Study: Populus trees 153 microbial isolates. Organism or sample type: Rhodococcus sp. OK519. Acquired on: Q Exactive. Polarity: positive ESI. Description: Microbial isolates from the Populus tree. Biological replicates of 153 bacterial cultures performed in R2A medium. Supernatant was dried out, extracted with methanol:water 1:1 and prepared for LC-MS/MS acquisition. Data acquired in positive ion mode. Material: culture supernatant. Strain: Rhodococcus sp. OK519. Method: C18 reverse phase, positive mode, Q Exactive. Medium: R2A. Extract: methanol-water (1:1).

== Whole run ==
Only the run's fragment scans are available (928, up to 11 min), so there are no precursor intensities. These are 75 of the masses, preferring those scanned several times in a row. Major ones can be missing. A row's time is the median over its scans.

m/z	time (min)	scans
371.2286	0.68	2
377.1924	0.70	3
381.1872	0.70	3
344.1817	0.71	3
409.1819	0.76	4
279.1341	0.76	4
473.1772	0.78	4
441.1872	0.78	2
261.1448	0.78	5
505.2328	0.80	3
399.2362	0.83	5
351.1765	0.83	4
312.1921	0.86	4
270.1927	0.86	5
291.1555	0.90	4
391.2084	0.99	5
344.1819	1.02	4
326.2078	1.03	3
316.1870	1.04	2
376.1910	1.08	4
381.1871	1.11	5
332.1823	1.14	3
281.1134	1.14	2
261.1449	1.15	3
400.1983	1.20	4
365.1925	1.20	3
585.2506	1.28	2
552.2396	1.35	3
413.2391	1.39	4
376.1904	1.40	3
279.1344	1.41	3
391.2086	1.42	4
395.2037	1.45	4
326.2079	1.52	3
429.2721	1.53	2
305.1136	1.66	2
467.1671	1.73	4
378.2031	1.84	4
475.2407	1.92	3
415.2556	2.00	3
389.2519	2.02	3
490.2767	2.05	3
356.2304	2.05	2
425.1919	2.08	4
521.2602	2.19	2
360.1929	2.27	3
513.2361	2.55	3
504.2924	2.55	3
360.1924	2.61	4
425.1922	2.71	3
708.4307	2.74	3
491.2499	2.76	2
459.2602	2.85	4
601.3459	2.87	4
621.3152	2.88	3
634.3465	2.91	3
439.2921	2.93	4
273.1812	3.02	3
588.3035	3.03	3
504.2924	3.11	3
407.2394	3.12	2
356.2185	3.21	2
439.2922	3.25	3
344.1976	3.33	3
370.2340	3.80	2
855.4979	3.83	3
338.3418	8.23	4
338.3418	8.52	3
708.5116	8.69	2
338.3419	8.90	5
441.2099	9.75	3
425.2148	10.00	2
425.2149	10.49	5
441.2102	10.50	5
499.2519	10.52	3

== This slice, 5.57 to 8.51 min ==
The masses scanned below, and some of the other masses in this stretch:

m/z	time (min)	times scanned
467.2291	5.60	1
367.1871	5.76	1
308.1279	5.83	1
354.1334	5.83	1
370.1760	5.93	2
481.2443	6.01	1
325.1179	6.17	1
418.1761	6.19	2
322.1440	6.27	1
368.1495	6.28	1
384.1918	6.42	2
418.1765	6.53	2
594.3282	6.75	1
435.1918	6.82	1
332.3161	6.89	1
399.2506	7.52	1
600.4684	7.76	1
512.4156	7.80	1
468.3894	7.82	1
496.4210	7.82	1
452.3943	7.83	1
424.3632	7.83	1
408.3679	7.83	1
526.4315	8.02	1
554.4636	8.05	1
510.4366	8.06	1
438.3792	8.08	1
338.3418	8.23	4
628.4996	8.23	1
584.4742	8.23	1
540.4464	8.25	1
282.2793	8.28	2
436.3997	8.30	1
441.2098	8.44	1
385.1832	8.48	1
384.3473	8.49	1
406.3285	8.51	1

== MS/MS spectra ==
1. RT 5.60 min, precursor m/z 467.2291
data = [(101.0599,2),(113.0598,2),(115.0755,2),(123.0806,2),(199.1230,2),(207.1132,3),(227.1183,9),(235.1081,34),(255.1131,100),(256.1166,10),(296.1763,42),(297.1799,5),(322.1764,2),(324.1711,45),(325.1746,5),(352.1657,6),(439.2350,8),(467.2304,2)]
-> Likely formula C25H30N4O5 ([M+H]+, ion C25H31N4O5+).
Peaks:
  467.2304 = C25H31N4O5+ (precursor)
  439.2350 = C24H31N4O4+
  352.1657 = C20H22N3O3+
  324.1711 = C19H22N3O2+
  296.1763 = C18H22N3O+
  255.1131 = C15H15N2O2+
  235.1081 = C12H15N2O3+
  227.1183 = C14H15N2O+

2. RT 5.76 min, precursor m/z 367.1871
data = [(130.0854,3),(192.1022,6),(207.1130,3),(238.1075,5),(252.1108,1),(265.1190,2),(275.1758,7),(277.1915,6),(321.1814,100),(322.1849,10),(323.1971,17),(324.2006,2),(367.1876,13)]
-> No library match. Tentative formulas, best first: C18H27N2O6+ 0.85. If right, neutral C18H26N2O6, [M+H]+. Assuming C18H27N2O6+: assigned ions: 323.1971 C17H27N2O4+, 321.1814 C17H25N2O4+, 277.1915 C16H25N2O2+, 275.1758 C16H23N2O2+, 238.1075 C12H16NO4+, 192.1022 C11H14NO2+. Losses from the precursor: CO2 to 323.1971, CH2O2 to 321.1814.

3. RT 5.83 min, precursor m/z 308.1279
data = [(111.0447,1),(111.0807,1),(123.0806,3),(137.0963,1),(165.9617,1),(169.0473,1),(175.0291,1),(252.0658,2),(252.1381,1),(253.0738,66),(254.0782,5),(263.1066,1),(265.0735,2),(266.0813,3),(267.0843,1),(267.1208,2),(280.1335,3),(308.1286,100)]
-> Ion formula C19H18NO3+; adduct and structure open.
Peaks:
  308.1286 = C19H18NO3+ (precursor)
  280.1335 = C18H18NO2+
  266.0813 = C16H12NO3+
  253.0738 = C15H11NO3+•
  123.0806 = C8H11O+

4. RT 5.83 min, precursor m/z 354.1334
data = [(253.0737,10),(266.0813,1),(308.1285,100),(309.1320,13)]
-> Ion formula C20H20NO5+; adduct and structure open.
Peaks:
  308.1285 = C19H18NO3+
  253.0737 = C15H11NO3+•

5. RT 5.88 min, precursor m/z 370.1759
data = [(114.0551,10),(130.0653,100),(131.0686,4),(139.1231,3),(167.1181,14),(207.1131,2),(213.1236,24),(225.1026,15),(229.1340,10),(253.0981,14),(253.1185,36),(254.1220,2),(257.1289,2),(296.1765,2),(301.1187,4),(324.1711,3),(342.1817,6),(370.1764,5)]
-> Likely formula C20H23N3O4 ([M+H]+, ion C20H24N3O4+). Likely class: Carboxylic acids and derivatives.
Peaks:
  370.1764 = C20H24N3O4+ (precursor)
  342.1817 = C19H24N3O3+
  301.1187 = C16H17N2O4+
  253.1185 = C12H17N2O4+
  253.0981 = C15H13N2O2+
  229.1340 = C14H17N2O+
  225.1026 = C14H13N2O+
  213.1236 = C10H17N2O3+
  167.1181 = C9H15N2O+
  130.0653 = C9H8N+
  114.0551 = C5H8NO2+

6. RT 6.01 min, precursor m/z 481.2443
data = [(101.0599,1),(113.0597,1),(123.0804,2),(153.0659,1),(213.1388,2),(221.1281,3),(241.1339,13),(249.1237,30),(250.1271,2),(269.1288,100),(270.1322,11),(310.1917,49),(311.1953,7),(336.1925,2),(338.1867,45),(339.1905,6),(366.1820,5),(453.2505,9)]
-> Likely formula C26H32N4O5 ([M+H]+, ion C26H33N4O5+).
Peaks:
  453.2505 = C25H33N4O4+
  366.1820 = C21H24N3O3+
  338.1867 = C20H24N3O2+
  310.1917 = C19H24N3O+
  269.1288 = C16H17N2O2+
  249.1237 = C13H17N2O3+
  241.1339 = C15H17N2O+

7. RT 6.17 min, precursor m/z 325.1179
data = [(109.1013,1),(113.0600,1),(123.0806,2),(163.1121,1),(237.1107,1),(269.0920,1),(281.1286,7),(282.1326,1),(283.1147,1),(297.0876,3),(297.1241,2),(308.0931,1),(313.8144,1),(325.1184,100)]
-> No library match. Tentative formulas, best first: C18H17N2O4+ 0.89. If right, neutral C18H16N2O4, [M+H]+. Assuming C18H17N2O4+: fragment formulas: 308.0931 C18H14NO4+, 297.1241 C17H17N2O3+, 297.0876 C16H13N2O4+, 281.1286 C17H17N2O2+, 269.0920 C15H13N2O3+, 123.0806 C8H11O+, 113.0600 C6H9O2+. Losses from the precursor: CO to 297.1241, C2H4 to 297.0876, CO2 to 281.1286.

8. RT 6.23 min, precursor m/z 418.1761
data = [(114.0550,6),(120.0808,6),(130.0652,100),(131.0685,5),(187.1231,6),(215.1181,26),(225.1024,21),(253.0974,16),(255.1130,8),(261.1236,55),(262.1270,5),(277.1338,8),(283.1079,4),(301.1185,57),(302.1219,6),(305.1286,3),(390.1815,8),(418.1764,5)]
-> Likely formula C24H23N3O4 ([M+H]+, ion C24H24N3O4+).
Peaks:
  418.1764 = C24H24N3O4+ (precursor)
  390.1815 = C23H24N3O3+
  301.1185 = C16H17N2O4+
  277.1338 = C18H17N2O+
  261.1236 = C14H17N2O3+
  255.1130 = C15H15N2O2+
  253.0974 = C15H13N2O2+
  225.1024 = C14H13N2O+
  215.1181 = C13H15N2O+
  187.1231 = C12H15N2+
  130.0652 = C9H8N+
  114.0550 = C5H8NO2+

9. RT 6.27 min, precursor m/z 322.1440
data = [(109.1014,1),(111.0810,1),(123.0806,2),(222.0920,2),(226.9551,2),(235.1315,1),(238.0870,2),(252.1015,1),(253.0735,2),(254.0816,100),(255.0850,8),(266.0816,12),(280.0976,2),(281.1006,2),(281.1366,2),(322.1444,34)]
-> Ion formula C20H20NO3+; adduct and structure open.
Peaks:
  322.1444 = C20H20NO3+ (precursor)
  266.0816 = C16H12NO3+
  254.0816 = C15H12NO3+

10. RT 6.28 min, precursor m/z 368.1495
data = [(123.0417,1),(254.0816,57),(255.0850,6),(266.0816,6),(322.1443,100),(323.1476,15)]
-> Likely formula C21H21NO5 ([M+H]+, ion C21H22NO5+).
Peaks:
  322.1443 = C20H20NO3+
  266.0816 = C16H12NO3+
  254.0816 = C15H12NO3+

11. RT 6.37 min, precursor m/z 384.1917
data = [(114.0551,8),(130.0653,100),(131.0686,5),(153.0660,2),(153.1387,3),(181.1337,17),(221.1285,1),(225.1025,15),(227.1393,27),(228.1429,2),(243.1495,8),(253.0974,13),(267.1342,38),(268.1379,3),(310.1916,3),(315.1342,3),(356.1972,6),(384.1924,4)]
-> Likely formula C21H25N3O4 ([M+H]+, ion C21H26N3O4+). Likely class: Carboxylic acids and derivatives.
Peaks:
  384.1924 = C21H26N3O4+ (precursor)
  356.1972 = C20H26N3O3+
  267.1342 = C13H19N2O4+
  253.0974 = C15H13N2O2+
  243.1495 = C15H19N2O+
  227.1393 = C11H19N2O3+
  225.1025 = C14H13N2O+
  181.1337 = C10H17N2O+
  130.0653 = C9H8N+
  114.0551 = C5H8NO2+

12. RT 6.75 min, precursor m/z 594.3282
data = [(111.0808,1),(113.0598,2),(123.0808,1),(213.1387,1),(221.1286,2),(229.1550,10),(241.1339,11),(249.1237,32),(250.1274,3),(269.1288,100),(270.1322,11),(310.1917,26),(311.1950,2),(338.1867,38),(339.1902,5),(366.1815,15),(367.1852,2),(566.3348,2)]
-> Likely formula C32H43N5O6 ([M+H]+, ion C32H44N5O6+).
Peaks:
  366.1815 = C21H24N3O3+
  338.1867 = C20H24N3O2+
  310.1917 = C19H24N3O+
  269.1288 = C16H17N2O2+
  249.1237 = C13H17N2O3+
  241.1339 = C15H17N2O+
  229.1550 = C11H21N2O3+

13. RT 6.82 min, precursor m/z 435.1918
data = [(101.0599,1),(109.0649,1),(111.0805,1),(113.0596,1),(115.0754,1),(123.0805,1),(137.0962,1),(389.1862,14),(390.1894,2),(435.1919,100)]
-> Ion formula probably C25H27N2O5+.
Peaks:
  435.1919 = C25H27N2O5+ (precursor)
  389.1862 = C24H25N2O3+
  123.0805 = C8H11O+
  115.0754 = C6H11O2+
  113.0596 = C6H9O2+
  111.0805 = C7H11O+
  109.0649 = C7H9O+
  101.0599 = C5H9O2+

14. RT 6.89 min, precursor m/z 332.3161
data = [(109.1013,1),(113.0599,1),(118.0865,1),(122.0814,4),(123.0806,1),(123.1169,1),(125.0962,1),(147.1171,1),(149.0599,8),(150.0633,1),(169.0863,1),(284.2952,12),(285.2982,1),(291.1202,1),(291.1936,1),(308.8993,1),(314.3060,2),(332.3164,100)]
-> Ion formula probably C19H42NO3+.
Peaks:
  332.3164 = C19H42NO3+ (precursor)
  314.3060 = C19H40NO2+
  284.2952 = C18H38NO+
  147.1171 = C11H15+
  125.0962 = C8H13O+
  123.1169 = C9H15+
  123.0806 = C8H11O+
  122.0814 = C4H12NO3+
  118.0865 = C5H12NO2+
  113.0599 = C6H9O2+
  109.1013 = C8H13+

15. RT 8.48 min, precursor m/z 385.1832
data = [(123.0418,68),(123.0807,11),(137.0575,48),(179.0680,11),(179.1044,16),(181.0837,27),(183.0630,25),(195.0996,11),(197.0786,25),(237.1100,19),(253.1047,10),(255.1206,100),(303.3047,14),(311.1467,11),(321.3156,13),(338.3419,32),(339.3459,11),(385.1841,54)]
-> Likely formula C17H30O8 ([M+Na]+, ion C17H30NaO8+).
Peaks:
  385.1841 = C17H30NaO8+ (precursor)
  311.1467 = C14H24NaO6+
  255.1206 = C11H20NaO5+
  253.1047 = C11H18NaO5+
  237.1100 = C11H18NaO4+
  197.0786 = C8H14NaO4+
  195.0996 = C9H16NaO3+
  183.0630 = C7H12NaO4+
  181.0837 = C8H14NaO3+
  179.1044 = C9H16NaO2+
  179.0680 = C8H12NaO3+
  137.0575 = C6H10NaO2+
  123.0807 = C8H11O+
  123.0418 = C5H8NaO2+

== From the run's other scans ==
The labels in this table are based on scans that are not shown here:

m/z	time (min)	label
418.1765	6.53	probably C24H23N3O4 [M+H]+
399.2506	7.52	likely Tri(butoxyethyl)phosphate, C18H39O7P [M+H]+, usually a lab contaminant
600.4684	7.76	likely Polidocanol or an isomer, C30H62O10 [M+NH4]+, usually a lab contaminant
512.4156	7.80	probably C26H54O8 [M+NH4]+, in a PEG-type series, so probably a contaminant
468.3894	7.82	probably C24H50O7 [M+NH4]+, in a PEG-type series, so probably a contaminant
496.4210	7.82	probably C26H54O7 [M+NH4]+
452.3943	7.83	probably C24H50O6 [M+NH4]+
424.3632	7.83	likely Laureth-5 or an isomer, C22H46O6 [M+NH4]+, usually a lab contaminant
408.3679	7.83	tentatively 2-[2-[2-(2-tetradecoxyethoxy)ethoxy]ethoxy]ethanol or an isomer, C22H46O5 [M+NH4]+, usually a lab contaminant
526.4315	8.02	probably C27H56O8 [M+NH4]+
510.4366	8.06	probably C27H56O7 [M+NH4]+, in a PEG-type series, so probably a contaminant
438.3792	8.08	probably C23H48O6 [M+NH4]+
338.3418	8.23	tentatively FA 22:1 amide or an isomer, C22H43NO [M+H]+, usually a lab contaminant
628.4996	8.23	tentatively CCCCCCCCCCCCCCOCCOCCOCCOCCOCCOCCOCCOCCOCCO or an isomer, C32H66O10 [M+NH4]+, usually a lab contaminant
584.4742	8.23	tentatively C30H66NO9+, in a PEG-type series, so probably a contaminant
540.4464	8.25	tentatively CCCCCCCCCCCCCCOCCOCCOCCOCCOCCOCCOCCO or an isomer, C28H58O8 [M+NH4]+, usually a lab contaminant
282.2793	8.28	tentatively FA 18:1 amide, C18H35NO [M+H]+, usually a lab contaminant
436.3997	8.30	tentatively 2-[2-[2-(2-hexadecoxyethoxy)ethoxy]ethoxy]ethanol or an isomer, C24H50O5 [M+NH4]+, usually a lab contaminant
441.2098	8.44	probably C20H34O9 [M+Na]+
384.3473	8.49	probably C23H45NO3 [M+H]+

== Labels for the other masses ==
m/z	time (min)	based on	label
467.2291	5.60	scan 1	probably C25H30N4O5 [M+H]+
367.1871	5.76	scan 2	unassigned
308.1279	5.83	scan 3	C19H18NO3+
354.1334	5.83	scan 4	C20H20NO5+
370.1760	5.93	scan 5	probably C20H23N3O4 [M+H]+
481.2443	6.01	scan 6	probably C26H32N4O5 [M+H]+
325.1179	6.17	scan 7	unassigned
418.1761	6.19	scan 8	probably C24H23N3O4 [M+H]+
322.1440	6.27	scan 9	C20H20NO3+
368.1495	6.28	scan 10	probably C21H21NO5 [M+H]+
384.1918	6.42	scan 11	probably C21H25N3O4 [M+H]+
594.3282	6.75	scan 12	probably C32H43N5O6 [M+H]+
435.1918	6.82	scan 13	tentatively C25H27N2O5+
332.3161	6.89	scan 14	tentatively C19H42NO3+
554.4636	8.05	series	probably an ethoxylated polymer, in a series 44.026 Da apart in neutral mass
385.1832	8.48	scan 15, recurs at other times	probably C17H30O8 [M+Na]+ (perhaps background, or a peak's tail)
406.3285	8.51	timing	probably [M+Na]+ of the molecule that gives 384.3473 (C23H45NO3)

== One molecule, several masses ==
- At 8.49 min, 2 masses probably come from one molecule, C23H45NO3: 384.3473 [M+H]+ and 406.3285 [M+Na]+.